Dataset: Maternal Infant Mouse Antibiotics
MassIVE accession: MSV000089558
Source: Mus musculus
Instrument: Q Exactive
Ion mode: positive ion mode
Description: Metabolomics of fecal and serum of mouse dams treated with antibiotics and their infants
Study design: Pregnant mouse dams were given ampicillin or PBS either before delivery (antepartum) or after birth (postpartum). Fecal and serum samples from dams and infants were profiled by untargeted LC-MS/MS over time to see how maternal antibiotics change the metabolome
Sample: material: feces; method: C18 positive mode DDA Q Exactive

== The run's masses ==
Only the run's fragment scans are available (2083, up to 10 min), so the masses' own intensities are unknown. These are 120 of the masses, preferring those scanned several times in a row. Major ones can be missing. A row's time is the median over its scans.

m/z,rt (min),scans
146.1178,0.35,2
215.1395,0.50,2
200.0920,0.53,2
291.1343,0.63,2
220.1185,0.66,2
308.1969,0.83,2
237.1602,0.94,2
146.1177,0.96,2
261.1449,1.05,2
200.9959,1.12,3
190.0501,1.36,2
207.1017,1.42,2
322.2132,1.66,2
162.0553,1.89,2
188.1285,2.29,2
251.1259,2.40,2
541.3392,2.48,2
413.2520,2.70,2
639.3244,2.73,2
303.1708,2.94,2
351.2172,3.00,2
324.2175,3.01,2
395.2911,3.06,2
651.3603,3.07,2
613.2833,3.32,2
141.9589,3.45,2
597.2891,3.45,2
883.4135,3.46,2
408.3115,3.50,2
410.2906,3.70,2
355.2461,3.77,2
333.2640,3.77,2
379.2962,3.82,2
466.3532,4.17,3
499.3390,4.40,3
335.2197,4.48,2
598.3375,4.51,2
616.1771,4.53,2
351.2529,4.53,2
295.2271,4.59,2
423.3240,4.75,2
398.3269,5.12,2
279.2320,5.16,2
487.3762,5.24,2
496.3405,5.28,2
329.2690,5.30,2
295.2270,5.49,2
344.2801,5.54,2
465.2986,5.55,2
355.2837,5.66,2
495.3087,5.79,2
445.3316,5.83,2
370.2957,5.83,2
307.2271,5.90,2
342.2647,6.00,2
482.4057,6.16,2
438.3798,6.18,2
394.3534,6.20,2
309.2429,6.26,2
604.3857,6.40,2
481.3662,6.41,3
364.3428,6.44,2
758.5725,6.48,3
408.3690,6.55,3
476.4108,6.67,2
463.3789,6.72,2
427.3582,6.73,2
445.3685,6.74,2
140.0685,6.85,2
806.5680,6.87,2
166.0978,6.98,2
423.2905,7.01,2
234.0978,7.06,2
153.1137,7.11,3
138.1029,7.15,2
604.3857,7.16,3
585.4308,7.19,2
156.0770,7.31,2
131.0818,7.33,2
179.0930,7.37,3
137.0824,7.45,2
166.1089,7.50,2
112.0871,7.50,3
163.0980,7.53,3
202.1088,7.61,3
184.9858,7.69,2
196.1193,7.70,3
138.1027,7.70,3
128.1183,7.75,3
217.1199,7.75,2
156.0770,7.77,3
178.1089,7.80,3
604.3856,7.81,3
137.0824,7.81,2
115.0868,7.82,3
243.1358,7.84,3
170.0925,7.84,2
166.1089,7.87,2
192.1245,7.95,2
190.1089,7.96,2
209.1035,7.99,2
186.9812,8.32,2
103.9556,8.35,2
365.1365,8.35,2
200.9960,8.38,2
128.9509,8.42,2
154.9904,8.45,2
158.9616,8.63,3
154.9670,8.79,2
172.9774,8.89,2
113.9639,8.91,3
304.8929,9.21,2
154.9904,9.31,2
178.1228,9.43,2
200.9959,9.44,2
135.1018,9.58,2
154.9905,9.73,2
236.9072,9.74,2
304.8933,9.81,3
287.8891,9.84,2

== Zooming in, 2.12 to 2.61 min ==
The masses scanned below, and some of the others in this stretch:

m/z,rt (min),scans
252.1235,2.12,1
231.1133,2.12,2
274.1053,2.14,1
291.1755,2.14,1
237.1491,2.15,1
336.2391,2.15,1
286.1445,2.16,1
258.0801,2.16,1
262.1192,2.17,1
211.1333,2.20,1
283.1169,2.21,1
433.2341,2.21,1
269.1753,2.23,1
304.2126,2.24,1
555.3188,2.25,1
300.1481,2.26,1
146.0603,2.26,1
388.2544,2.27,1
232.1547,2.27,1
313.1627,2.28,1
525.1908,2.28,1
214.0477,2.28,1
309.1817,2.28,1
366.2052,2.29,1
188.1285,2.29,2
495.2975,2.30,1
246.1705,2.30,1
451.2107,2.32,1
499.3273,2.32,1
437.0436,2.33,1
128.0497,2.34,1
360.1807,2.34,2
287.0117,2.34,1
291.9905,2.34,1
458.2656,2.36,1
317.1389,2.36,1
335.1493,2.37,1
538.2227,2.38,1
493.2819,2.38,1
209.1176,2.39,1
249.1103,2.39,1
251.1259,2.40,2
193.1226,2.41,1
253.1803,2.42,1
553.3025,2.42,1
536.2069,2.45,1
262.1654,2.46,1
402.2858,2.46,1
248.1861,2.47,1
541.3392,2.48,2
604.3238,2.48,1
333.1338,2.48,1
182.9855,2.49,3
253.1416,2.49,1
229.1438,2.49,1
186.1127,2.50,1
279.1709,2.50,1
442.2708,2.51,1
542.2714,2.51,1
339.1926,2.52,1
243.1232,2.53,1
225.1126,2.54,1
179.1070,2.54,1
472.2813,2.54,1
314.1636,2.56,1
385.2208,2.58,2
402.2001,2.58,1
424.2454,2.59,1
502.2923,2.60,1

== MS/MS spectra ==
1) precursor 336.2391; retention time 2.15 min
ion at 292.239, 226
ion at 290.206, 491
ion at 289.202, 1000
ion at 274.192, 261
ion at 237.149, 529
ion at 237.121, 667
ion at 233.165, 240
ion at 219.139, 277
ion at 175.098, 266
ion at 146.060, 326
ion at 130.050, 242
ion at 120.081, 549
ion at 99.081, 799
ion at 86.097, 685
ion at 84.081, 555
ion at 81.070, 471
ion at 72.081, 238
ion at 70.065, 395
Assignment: Low-mass fragments fit 130.050 C5H8NO3+, 120.081 C8H10N+, 99.081 C6H11O+, 86.097 C5H12N+, 84.081 C5H10N+, 81.070 C6H9+, 72.081 C4H10N+, 70.065 C4H8N+. Possible markers: 120.081 (phenylalanine immonium), 86.097 (leucine or isoleucine immonium), 84.081 (lysine or pipecolate immonium). Formula: undetermined. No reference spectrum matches.

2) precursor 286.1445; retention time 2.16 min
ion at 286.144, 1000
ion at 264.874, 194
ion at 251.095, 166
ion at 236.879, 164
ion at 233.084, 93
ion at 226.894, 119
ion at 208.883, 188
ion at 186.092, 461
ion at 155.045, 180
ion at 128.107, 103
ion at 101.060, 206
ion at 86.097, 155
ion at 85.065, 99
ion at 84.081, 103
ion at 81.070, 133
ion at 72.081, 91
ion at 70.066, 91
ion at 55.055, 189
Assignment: Best ion formula, uncertain: C17H20NO3+. (p = 0.57).
Assigned peaks: m/z 55.055 C4H7+; m/z 70.066 C4H8N+; m/z 72.081 C4H10N+; m/z 81.070 C6H9+; m/z 84.081 C5H10N+; m/z 85.065 C5H9O+; m/z 86.097 C5H12N+; m/z 101.060 C5H9O2+; m/z 128.107 C7H14NO+; m/z 186.092 C12H12NO+; m/z 286.144 precursor

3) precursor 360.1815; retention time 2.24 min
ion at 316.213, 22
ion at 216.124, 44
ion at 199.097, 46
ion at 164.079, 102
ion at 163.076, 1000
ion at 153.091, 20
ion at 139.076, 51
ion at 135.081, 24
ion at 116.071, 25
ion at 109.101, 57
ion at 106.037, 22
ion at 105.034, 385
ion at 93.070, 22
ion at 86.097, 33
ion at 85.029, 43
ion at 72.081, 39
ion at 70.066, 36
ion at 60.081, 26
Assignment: [M+NH4]+ of C20H22O5; best candidate, uncertain: Di(propylene glycol) dibenzoate, CC(COCC(C)OC(=O)c1ccccc1)OC(=O)c1ccccc1. (p = 0.60). Likely class: Benzene and substituted derivatives.
Ranked candidates for C20H22O5 [M+NH4]+: Di(propylene glycol) dibenzoate, CC(COCC(C)OC(=O)c1ccccc1)OC(=O)c1ccccc1: 60%; 2-(2-benzoyloxypropoxy)propyl benzoate, CC(COC(=O)c1ccccc1)OCC(C)OC(=O)c1ccccc1: 14%; 2-(1-benzoyloxypropan-2-yloxy)propyl benzoate, CC(COC(=O)c1ccccc1)OC(C)COC(=O)c1ccccc1: 6%; 3-(3-benzoyloxypropoxy)propyl benzoate, O=C(OCCCOCCCOC(=O)c1ccccc1)c1ccccc1: 4%; something else: 16%
Assigned peaks: m/z 85.029 C4H5O2+; m/z 105.034 C7H5O+; m/z 109.101 C8H13+; m/z 139.076 C8H11O2+; m/z 163.076 C10H11O2+; m/z 199.097 C10H15O4+; m/z 216.124 C10H18NO4+

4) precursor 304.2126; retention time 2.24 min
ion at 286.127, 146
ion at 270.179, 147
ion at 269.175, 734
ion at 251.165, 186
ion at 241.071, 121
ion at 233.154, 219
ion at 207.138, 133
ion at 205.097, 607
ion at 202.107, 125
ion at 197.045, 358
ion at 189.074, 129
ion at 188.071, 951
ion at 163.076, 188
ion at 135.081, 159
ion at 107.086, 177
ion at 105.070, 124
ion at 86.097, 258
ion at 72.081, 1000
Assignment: The ion is C15H30NO5+. This scan alone may not settle the call. (p = 0.98).
Assigned peaks: m/z 105.070 C8H9+; m/z 107.086 C8H11+; m/z 135.081 C9H11O+; m/z 163.076 C10H11O2+; m/z 202.107 C9H16NO4+; m/z 207.138 C13H19O2+; m/z 233.154 C15H21O2+; m/z 251.165 C15H23O3+; m/z 269.175 C15H25O4+

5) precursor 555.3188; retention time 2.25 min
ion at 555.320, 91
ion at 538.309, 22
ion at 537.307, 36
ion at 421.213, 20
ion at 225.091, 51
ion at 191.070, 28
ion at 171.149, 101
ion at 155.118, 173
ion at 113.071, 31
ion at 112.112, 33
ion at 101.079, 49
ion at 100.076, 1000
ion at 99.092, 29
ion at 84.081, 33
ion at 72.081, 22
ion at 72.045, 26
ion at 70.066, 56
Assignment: Likely formula C30H42N4O6 ([M+H]+, ion C30H43N4O6+). This scan alone may not settle the call. (p = 0.84).
Assigned peaks: m/z 70.066 C4H8N+; m/z 100.076 C5H10NO+; m/z 155.118 C8H15N2O+; m/z 171.149 C9H19N2O+; m/z 225.091 C15H13O2+; m/z 555.320 precursor

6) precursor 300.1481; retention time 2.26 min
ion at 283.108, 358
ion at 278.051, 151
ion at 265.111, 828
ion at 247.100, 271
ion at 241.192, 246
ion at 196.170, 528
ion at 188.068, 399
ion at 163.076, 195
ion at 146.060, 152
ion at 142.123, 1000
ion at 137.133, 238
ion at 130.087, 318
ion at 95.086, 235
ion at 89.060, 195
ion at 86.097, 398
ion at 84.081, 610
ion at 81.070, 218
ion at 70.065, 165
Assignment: Best ion formula, uncertain: C11H26NO6S+. This scan alone may not settle the call. (p = 0.72).
Assigned peaks: m/z 81.070 C6H9+; m/z 89.060 C4H9O2+; m/z 95.086 C7H11+; m/z 137.133 C10H17+; m/z 163.076 C10H11O2+; m/z 247.100 C11H19O4S+; m/z 265.111 C11H21O5S+

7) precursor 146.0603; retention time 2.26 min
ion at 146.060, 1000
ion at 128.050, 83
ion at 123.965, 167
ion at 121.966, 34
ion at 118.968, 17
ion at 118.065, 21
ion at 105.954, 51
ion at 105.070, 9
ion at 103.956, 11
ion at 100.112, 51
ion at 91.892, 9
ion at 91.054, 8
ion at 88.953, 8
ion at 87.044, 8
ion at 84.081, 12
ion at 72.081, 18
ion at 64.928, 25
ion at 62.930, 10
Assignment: Best ion formula, uncertain: C9H8NO+.

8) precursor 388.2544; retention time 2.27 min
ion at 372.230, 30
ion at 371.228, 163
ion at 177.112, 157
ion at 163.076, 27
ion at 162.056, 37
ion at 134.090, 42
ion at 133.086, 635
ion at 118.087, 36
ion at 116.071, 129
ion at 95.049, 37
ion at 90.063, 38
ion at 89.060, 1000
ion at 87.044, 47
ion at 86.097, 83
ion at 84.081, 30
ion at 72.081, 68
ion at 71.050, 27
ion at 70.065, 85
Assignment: [M+NH4]+ of C16H34O9, probably Octaethylene glycol, OCCOCCOCCOCCOCCOCCOCCOCCO. (p = 0.87). Likely class: Organooxygen compounds.
Ranked candidates for C16H34O9 [M+NH4]+: Octaethylene glycol, OCCOCCOCCOCCOCCOCCOCCOCCO: 87%; something else: 13%
Assigned peaks: m/z 87.044 C4H7O2+; m/z 89.060 C4H9O2+; m/z 133.086 C6H13O3+; m/z 177.112 C8H17O4+; m/z 371.228 C16H35O9+

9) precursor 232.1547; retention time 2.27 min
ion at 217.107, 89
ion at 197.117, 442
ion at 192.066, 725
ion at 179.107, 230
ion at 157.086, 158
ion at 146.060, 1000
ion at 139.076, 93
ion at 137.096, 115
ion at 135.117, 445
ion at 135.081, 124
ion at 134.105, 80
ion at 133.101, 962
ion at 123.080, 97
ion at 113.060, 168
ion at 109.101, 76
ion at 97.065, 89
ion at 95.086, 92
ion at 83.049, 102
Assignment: Likely formula C11H18O4 ([M+NH4]+, ion C11H22NO4+). (p = 0.92).
Assigned peaks: m/z 83.049 C5H7O+; m/z 95.086 C7H11+; m/z 97.065 C6H9O+; m/z 109.101 C8H13+; m/z 113.060 C6H9O2+; m/z 123.080 C8H11O+; m/z 133.101 C10H13+; m/z 135.081 C9H11O+; m/z 135.117 C10H15+; m/z 137.096 C9H13O+; m/z 139.076 C8H11O2+; m/z 157.086 C8H13O3+; m/z 179.107 C11H15O2+; m/z 197.117 C11H17O3+

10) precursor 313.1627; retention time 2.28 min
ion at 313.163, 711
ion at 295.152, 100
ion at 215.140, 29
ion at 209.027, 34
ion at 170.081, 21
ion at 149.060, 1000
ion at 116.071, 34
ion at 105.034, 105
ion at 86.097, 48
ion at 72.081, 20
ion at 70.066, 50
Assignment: Likely formula C14H26O6 ([M+Na]+, ion C14H26NaO6+). This ion alone may not settle the call. (p = 0.81).
Assigned peaks: m/z 105.034 C7H5O+; m/z 149.060 C9H9O2+; m/z 295.152 C14H24NaO5+; m/z 313.163 precursor

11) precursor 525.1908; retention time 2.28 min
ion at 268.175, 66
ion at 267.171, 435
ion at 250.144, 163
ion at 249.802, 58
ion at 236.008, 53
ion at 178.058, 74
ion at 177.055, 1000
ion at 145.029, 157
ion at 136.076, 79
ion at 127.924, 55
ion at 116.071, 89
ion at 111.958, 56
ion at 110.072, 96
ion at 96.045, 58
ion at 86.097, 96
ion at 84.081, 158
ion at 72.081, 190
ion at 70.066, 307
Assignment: Low-mass fragments fit 136.076 C8H10NO+, 116.071 C5H10NO2+, 110.072 C5H8N3+, 96.045 C5H6NO+, 86.097 C5H12N+, 84.081 C5H10N+, 72.081 C4H10N+, 70.066 C4H8N+. Possible markers: 84.081 (lysine or pipecolate immonium), 70.066 (proline immonium). Formula: undetermined. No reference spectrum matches.

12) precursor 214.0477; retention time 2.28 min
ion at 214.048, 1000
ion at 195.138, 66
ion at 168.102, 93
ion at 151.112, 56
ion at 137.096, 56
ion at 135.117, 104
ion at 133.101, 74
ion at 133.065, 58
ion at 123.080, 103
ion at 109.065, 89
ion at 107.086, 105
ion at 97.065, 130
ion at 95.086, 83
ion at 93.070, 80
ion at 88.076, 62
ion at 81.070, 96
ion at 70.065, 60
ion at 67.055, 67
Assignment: Best ion formula, uncertain: C10H9NNaO3+. This ion alone may not settle the call.

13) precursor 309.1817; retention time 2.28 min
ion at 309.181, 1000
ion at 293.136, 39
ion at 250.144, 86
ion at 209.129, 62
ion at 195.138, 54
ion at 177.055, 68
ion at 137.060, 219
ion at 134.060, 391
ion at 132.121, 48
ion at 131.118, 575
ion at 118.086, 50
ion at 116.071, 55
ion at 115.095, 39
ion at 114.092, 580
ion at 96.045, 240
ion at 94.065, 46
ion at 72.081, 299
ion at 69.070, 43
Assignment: Likely formula C16H24N2O4 ([M+H]+, ion C16H25N2O4+). (p = 0.76).
Ranked candidates for C16H24N2O4 [M+H]+: COc1cc(CCC(=O)NCCCCNC(C)=O)ccc1O (in silico): 13%; something else: 87%
Assigned peaks: m/z 69.070 C5H9+; m/z 72.081 C4H10N+; m/z 94.065 C6H8N+; m/z 96.045 C5H6NO+; m/z 114.092 C6H12NO+; m/z 116.071 C5H10NO2+; m/z 118.086 C5H12NO2+; m/z 131.118 C6H15N2O+; m/z 134.060 C8H8NO+; m/z 137.060 C8H9O2+; m/z 177.055 C10H9O3+; m/z 195.138 C12H19O2+; m/z 209.129 C11H17N2O2+; m/z 250.144 C14H20NO3+; m/z 309.181 precursor

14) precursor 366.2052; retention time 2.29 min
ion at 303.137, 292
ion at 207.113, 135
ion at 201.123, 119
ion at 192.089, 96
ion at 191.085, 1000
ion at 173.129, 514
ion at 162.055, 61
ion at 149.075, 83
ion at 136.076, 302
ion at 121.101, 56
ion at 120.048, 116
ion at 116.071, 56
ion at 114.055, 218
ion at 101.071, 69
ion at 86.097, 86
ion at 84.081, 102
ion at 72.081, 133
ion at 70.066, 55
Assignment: Low-mass fragments fit 173.129 C8H17N2O2+, 136.076 C8H10NO+, 116.071 C5H10NO2+, 114.055 C5H8NO2+, 101.071 C4H9N2O+, 86.097 C5H12N+, 84.081 C5H10N+, 72.081 C4H10N+, 70.066 C4H8N+. Possible markers: 136.076 (tyrosine immonium). Formula: undetermined. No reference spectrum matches.

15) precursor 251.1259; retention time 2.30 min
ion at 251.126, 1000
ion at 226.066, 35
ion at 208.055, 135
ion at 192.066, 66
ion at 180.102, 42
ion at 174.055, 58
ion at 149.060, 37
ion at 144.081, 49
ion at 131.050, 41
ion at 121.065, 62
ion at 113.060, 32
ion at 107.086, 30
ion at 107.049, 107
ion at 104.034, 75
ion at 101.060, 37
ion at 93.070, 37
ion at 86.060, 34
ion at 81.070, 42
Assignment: Low-mass fragments fit 144.081 C10H10N+, 113.060 C6H9O2+, 107.086 C8H11+, 104.034 C3H6NO3+, 101.060 C5H9O2+, 93.070 C7H9+, 86.060 C4H8NO+, 81.070 C6H9+. Formula: undetermined. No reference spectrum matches.

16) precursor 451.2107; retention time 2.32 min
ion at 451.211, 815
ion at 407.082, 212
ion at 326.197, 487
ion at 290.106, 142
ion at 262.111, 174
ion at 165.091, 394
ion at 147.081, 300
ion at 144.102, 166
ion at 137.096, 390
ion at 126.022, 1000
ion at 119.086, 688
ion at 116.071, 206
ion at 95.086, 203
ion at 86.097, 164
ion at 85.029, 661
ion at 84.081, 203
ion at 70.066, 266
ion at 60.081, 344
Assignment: Low-mass fragments fit 165.091 C10H13O2+, 144.102 C7H14NO2+, 137.096 C9H13O+, 119.086 C9H11+, 116.071 C5H10NO2+, 95.086 C7H11+, 86.097 C5H12N+, 85.029 C4H5O2+, 84.081 C5H10N+, 70.066 C4H8N+, 60.081 C3H10N+. Possible markers: 86.097 (leucine or isoleucine immonium), 85.029 (the acylcarnitine marker), 84.081 (lysine or pipecolate immonium). Formula candidates: C19H35N2O8S+ 0.12. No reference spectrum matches.

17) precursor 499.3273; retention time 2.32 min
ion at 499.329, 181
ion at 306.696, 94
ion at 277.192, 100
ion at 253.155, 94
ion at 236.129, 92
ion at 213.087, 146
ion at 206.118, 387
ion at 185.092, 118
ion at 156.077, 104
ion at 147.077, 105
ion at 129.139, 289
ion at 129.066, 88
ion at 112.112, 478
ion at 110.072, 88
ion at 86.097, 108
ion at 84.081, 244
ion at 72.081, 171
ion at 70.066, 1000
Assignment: Best ion formula, uncertain: C28H43N4O4+. (p = 0.59).
Ranked candidates for C28H42N4O4 [M+H]+: O=C(CCc1ccccc1O)NCCCNCCCCNCCCNC(=O)CCc1ccccc1O: 11%; NCCCN(CCCCN(CCCN)C(=O)CCc1ccc(O)cc1)C(=O)CCc1ccc(O)cc1 (in silico): 5%; NCCCNCCCCN(CCCNC(=O)CCc1ccc(O)cc1)C(=O)CCc1ccc(O)cc1 (in silico): 3%; something else: 81%
Assigned peaks: m/z 70.066 C4H8N+; m/z 72.081 C4H10N+; m/z 84.081 C5H10N+; m/z 86.097 C5H12N+; m/z 110.072 C5H8N3+; m/z 112.112 C7H14N+; m/z 129.066 C5H9N2O2+; m/z 129.139 C7H17N2+; m/z 147.077 C5H11N2O3+; m/z 156.077 C6H10N3O2+; m/z 185.092 C8H13N2O3+; m/z 206.118 C12H16NO2+; m/z 213.087 C9H13N2O4+; m/z 236.129 C13H18NO3+; m/z 253.155 C13H21N2O3+; m/z 277.192 C16H25N2O2+; m/z 499.329 precursor

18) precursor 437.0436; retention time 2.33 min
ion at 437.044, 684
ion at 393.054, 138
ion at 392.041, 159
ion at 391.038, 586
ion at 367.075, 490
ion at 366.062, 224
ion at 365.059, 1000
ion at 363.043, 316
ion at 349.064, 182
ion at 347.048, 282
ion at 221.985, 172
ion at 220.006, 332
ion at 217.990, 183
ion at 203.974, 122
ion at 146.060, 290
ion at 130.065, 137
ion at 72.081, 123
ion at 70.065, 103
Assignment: Losses from the precursor: CO2 to 393.054, CH2O2 to 391.038, C2H2O3 to 363.043. Low-mass fragments fit 130.065 C9H8N+, 72.081 C4H10N+, 70.065 C4H8N+. Formula: undetermined. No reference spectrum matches.

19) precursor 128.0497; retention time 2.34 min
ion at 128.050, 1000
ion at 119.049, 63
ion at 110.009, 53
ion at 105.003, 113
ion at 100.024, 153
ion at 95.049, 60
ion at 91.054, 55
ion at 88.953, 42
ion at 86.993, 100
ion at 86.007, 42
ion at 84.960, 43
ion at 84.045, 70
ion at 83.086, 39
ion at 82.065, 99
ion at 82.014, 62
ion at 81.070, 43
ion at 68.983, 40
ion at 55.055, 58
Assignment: Best ion formula, uncertain: C9H6N+. This ion alone may not settle the call.

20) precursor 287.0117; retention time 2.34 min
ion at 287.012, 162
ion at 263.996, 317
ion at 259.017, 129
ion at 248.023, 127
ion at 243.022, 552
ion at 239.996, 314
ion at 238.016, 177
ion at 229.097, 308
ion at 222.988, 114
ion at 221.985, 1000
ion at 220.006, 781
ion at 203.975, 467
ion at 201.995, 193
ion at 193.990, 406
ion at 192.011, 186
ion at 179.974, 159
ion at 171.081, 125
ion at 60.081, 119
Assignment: Reads as metal adduct ion. (p = 0.53)

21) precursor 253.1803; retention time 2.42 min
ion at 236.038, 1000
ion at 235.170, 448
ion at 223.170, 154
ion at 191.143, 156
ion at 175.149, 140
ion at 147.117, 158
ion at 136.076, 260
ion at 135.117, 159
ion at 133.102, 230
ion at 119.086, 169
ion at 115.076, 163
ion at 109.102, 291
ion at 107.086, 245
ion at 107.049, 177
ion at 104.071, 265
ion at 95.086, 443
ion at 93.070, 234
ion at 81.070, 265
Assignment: Likely formula C15H24O3 ([M+H]+, ion C15H25O3+). (p = 0.81).
Assigned peaks: m/z 81.070 C6H9+; m/z 93.070 C7H9+; m/z 95.086 C7H11+; m/z 107.049 C7H7O+; m/z 107.086 C8H11+; m/z 109.102 C8H13+; m/z 115.076 C6H11O2+; m/z 119.086 C9H11+; m/z 133.102 C10H13+; m/z 135.117 C10H15+; m/z 147.117 C11H15+; m/z 175.149 C13H19+; m/z 191.143 C13H19O+; m/z 223.170 C14H23O2+; m/z 235.170 C15H23O2+

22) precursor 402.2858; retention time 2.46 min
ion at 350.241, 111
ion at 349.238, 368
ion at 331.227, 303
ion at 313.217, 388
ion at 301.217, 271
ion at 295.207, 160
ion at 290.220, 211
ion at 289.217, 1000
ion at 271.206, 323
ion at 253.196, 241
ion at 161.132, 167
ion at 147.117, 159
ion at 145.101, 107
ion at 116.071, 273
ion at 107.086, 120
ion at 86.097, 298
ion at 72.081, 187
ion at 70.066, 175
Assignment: Formula candidates: C21H40NO6+ 0.72. Assuming C21H40NO6+: fragment formulas: 349.238 C21H33O4+, 331.227 C21H31O3+, 313.217 C21H29O2+, 301.217 C20H29O2+, 289.217 C19H29O2+, 271.206 C19H27O+, 253.196 C19H25+, 161.132 C12H17+, 147.117 C11H15+, 145.101 C11H13+, 107.086 C8H11+. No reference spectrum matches.

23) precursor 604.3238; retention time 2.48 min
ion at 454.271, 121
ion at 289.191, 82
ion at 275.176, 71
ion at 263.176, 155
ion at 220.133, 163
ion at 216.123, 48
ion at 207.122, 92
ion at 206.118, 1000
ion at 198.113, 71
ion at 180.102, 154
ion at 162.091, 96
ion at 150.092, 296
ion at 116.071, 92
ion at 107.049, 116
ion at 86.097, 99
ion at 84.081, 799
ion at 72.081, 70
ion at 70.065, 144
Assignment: Best ion formula, uncertain: C31H46N3O9+. (p = 0.59).
Ranked candidates for C31H45N3O9 [M+H]+: O=C(CCc1ccc(O)cc1)NCCCN(CCCCNCC(=O)C(O)C(O)C(O)CO)C(=O)CCc1ccc(O)cc1 (in silico): 14%; something else: 86%
Assigned peaks: m/z 70.065 C4H8N+; m/z 72.081 C4H10N+; m/z 84.081 C5H10N+; m/z 86.097 C5H12N+; m/z 107.049 C7H7O+; m/z 116.071 C5H10NO2+; m/z 150.092 C9H12NO+; m/z 162.091 C10H12NO+; m/z 180.102 C10H14NO2+; m/z 198.113 C10H16NO3+; m/z 206.118 C12H16NO2+; m/z 216.123 C10H18NO4+; m/z 220.133 C13H18NO2+; m/z 263.176 C15H23N2O2+; m/z 275.176 C16H23N2O2+; m/z 289.191 C17H25N2O2+; m/z 454.271 C26H36N3O4+

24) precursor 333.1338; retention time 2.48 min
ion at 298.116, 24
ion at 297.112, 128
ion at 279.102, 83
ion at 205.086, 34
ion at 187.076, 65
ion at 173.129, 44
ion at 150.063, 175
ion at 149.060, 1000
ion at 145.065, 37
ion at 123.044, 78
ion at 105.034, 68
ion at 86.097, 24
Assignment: Best ion formula, uncertain: C18H21O6+. (p = 0.82).
Assigned peaks: m/z 105.034 C7H5O+; m/z 123.044 C7H7O2+; m/z 149.060 C9H9O2+; m/z 187.076 C12H11O2+; m/z 279.102 C18H15O3+; m/z 297.112 C18H17O4+

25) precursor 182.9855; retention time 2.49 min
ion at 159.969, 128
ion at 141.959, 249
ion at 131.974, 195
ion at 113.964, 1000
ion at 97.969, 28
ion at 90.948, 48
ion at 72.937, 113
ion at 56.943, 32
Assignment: Reads as inorganic or metal-containing ion. (p = 0.80)

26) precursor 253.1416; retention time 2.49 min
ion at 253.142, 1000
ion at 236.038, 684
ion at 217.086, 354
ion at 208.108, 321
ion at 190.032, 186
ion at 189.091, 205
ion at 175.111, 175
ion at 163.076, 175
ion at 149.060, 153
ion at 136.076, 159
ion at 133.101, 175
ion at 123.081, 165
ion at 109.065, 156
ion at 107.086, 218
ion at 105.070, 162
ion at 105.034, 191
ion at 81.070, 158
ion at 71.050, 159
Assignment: Best ion formula, uncertain: C12H22NaO4+. This scan alone may not settle the call. (p = 0.74).
Assigned peaks: m/z 71.050 C4H7O+; m/z 81.070 C6H9+; m/z 105.034 C7H5O+; m/z 105.070 C8H9+; m/z 107.086 C8H11+; m/z 109.065 C7H9O+; m/z 123.081 C8H11O+; m/z 133.101 C10H13+; m/z 175.111 C12H15O+; m/z 253.142 precursor

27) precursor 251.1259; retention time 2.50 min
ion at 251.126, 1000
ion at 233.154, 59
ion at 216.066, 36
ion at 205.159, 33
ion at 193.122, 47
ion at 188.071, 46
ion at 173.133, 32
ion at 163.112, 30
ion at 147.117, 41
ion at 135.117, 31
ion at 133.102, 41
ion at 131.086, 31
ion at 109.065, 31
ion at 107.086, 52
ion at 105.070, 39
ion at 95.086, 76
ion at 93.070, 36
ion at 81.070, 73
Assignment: Likely formula C12H20O4 ([M+Na]+, ion C12H20NaO4+). (p = 0.89).
Assigned peaks: m/z 81.070 C6H9+; m/z 93.070 C7H9+; m/z 95.086 C7H11+; m/z 105.070 C8H9+; m/z 107.086 C8H11+; m/z 109.065 C7H9O+; m/z 131.086 C10H11+; m/z 133.102 C10H13+; m/z 135.117 C10H15+; m/z 147.117 C11H15+; m/z 163.112 C11H15O+; m/z 193.122 C12H17O2+; m/z 251.126 precursor

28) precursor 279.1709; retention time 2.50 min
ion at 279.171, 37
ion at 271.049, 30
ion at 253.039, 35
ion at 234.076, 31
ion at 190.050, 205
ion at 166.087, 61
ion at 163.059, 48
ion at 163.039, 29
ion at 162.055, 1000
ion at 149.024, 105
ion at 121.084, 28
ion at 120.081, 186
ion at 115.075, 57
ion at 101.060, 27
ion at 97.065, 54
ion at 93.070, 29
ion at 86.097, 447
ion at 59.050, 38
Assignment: [M+H]+ of C15H22N2O3; a weak lead is H-Leu-Phe-OH, CC(C)CC(N)C(=O)NC(Cc1ccccc1)C(=O)O or something close to it. (p = 0.59).
Ranked candidates for C15H22N2O3 [M+H]+: H-Leu-Phe-OH, CC(C)CC(N)C(=O)NC(Cc1ccccc1)C(=O)O: 18%; something else: 82%
Assigned peaks: m/z 86.097 C5H12N+; m/z 97.065 C6H9O+; m/z 115.075 C6H11O2+; m/z 120.081 C8H10N+; m/z 149.024 C8H5O3+; m/z 162.055 C9H8NO2+; m/z 166.087 C9H12NO2+; m/z 279.171 precursor

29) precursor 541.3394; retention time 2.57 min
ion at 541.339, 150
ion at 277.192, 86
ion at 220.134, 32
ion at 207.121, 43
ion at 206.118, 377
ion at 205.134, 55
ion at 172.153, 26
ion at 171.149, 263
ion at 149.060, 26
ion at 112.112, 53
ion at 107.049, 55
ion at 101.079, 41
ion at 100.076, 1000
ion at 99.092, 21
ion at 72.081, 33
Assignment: Best ion formula, uncertain: C30H45N4O5+. (p = 0.84).
Assigned peaks: m/z 100.076 C5H10NO+; m/z 107.049 C7H7O+; m/z 112.112 C7H14N+; m/z 171.149 C9H19N2O+; m/z 205.134 C12H17N2O+; m/z 206.118 C12H16NO2+; m/z 277.192 C16H25N2O2+; m/z 541.339 precursor

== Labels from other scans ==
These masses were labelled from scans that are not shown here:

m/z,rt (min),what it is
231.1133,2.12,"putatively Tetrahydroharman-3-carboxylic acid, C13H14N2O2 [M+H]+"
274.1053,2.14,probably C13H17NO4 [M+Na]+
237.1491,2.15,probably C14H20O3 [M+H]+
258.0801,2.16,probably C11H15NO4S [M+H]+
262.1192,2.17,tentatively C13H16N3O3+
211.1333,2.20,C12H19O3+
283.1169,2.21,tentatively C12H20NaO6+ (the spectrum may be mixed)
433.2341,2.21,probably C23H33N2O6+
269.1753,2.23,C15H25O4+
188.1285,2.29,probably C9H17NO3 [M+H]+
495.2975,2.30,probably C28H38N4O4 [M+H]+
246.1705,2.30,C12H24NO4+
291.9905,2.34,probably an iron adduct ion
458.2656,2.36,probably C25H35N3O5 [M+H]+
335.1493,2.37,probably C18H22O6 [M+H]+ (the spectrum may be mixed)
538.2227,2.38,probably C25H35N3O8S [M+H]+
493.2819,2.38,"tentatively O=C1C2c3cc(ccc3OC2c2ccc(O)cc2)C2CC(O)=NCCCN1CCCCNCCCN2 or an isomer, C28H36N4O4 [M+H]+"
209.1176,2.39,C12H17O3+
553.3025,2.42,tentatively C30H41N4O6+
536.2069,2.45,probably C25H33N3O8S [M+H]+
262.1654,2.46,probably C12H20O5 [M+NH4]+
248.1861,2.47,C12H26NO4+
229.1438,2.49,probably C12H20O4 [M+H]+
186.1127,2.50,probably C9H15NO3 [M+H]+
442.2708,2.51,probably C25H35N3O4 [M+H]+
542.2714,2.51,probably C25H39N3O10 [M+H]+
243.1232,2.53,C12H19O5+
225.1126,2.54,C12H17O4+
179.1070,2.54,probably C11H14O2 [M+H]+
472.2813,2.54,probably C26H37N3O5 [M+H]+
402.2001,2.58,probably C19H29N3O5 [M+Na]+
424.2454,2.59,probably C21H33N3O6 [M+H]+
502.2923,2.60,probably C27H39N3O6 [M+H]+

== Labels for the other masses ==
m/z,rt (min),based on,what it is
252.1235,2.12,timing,probably [M+H]+ of the molecule that gives 274.1053 (C13H17NO4)
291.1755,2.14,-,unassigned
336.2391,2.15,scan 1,unassigned
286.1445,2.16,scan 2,tentatively C17H20NO3+
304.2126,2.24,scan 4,probably C15H30NO5+
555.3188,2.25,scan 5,probably C30H42N4O6 [M+H]+
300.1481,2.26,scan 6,tentatively C11H26NO6S+
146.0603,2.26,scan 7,tentatively C9H8NO+
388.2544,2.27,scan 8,"likely Octaethylene glycol, C16H34O9 [M+NH4]+, usually a lab contaminant"
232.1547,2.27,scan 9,probably C11H18O4 [M+NH4]+
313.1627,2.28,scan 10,probably C14H26O6 [M+Na]+
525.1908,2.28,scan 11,unassigned
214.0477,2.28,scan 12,tentatively C10H9NNaO3+
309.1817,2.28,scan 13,probably C16H24N2O4 [M+H]+
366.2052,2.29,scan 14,unassigned
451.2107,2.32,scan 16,unassigned
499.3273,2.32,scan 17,tentatively C28H43N4O4+
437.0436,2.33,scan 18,unassigned
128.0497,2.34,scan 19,tentatively C9H6N+
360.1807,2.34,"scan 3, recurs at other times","tentatively Di(propylene glycol) dibenzoate, C20H22O5 [M+NH4]+, usually a lab contaminant (perhaps background, or a peak's tail)"
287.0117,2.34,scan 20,probably a metal adduct ion
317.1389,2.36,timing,probably [M+H-H2O]+ of the molecule that gives 335.1493 (C18H22O6)
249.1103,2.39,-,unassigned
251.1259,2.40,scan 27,probably C12H20O4 [M+Na]+
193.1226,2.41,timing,probably [M+H-2H2O]+ of the molecule that gives 251.1259 (C12H20O4)
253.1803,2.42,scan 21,probably C15H24O3 [M+H]+
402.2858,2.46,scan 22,unassigned
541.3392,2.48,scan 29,tentatively C30H45N4O5+
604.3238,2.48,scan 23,tentatively C31H46N3O9+
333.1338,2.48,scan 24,tentatively C18H21O6+
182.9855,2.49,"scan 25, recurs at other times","probably an inorganic or metal-containing ion (perhaps background, or a peak's tail)"
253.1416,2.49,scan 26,tentatively C12H22NaO4+
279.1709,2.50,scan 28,"tentatively H-Leu-Phe-OH or an isomer, C15H22N2O3 [M+H]+"
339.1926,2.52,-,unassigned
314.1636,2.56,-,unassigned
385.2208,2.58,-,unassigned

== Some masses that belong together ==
- At 2.14 min, 2 masses probably come from one molecule, C13H17NO4: 274.1053 [M+Na]+ and 252.1235 [M+H]+.
- At 2.37 min, 2 masses probably come from one molecule, C18H22O6: 335.1493 [M+H]+ and 317.1389 [M+H-H2O]+.
- At 2.40 min, 2 masses probably come from one molecule, C12H20O4: 251.1259 [M+Na]+ and 193.1226 [M+H-2H2O]+.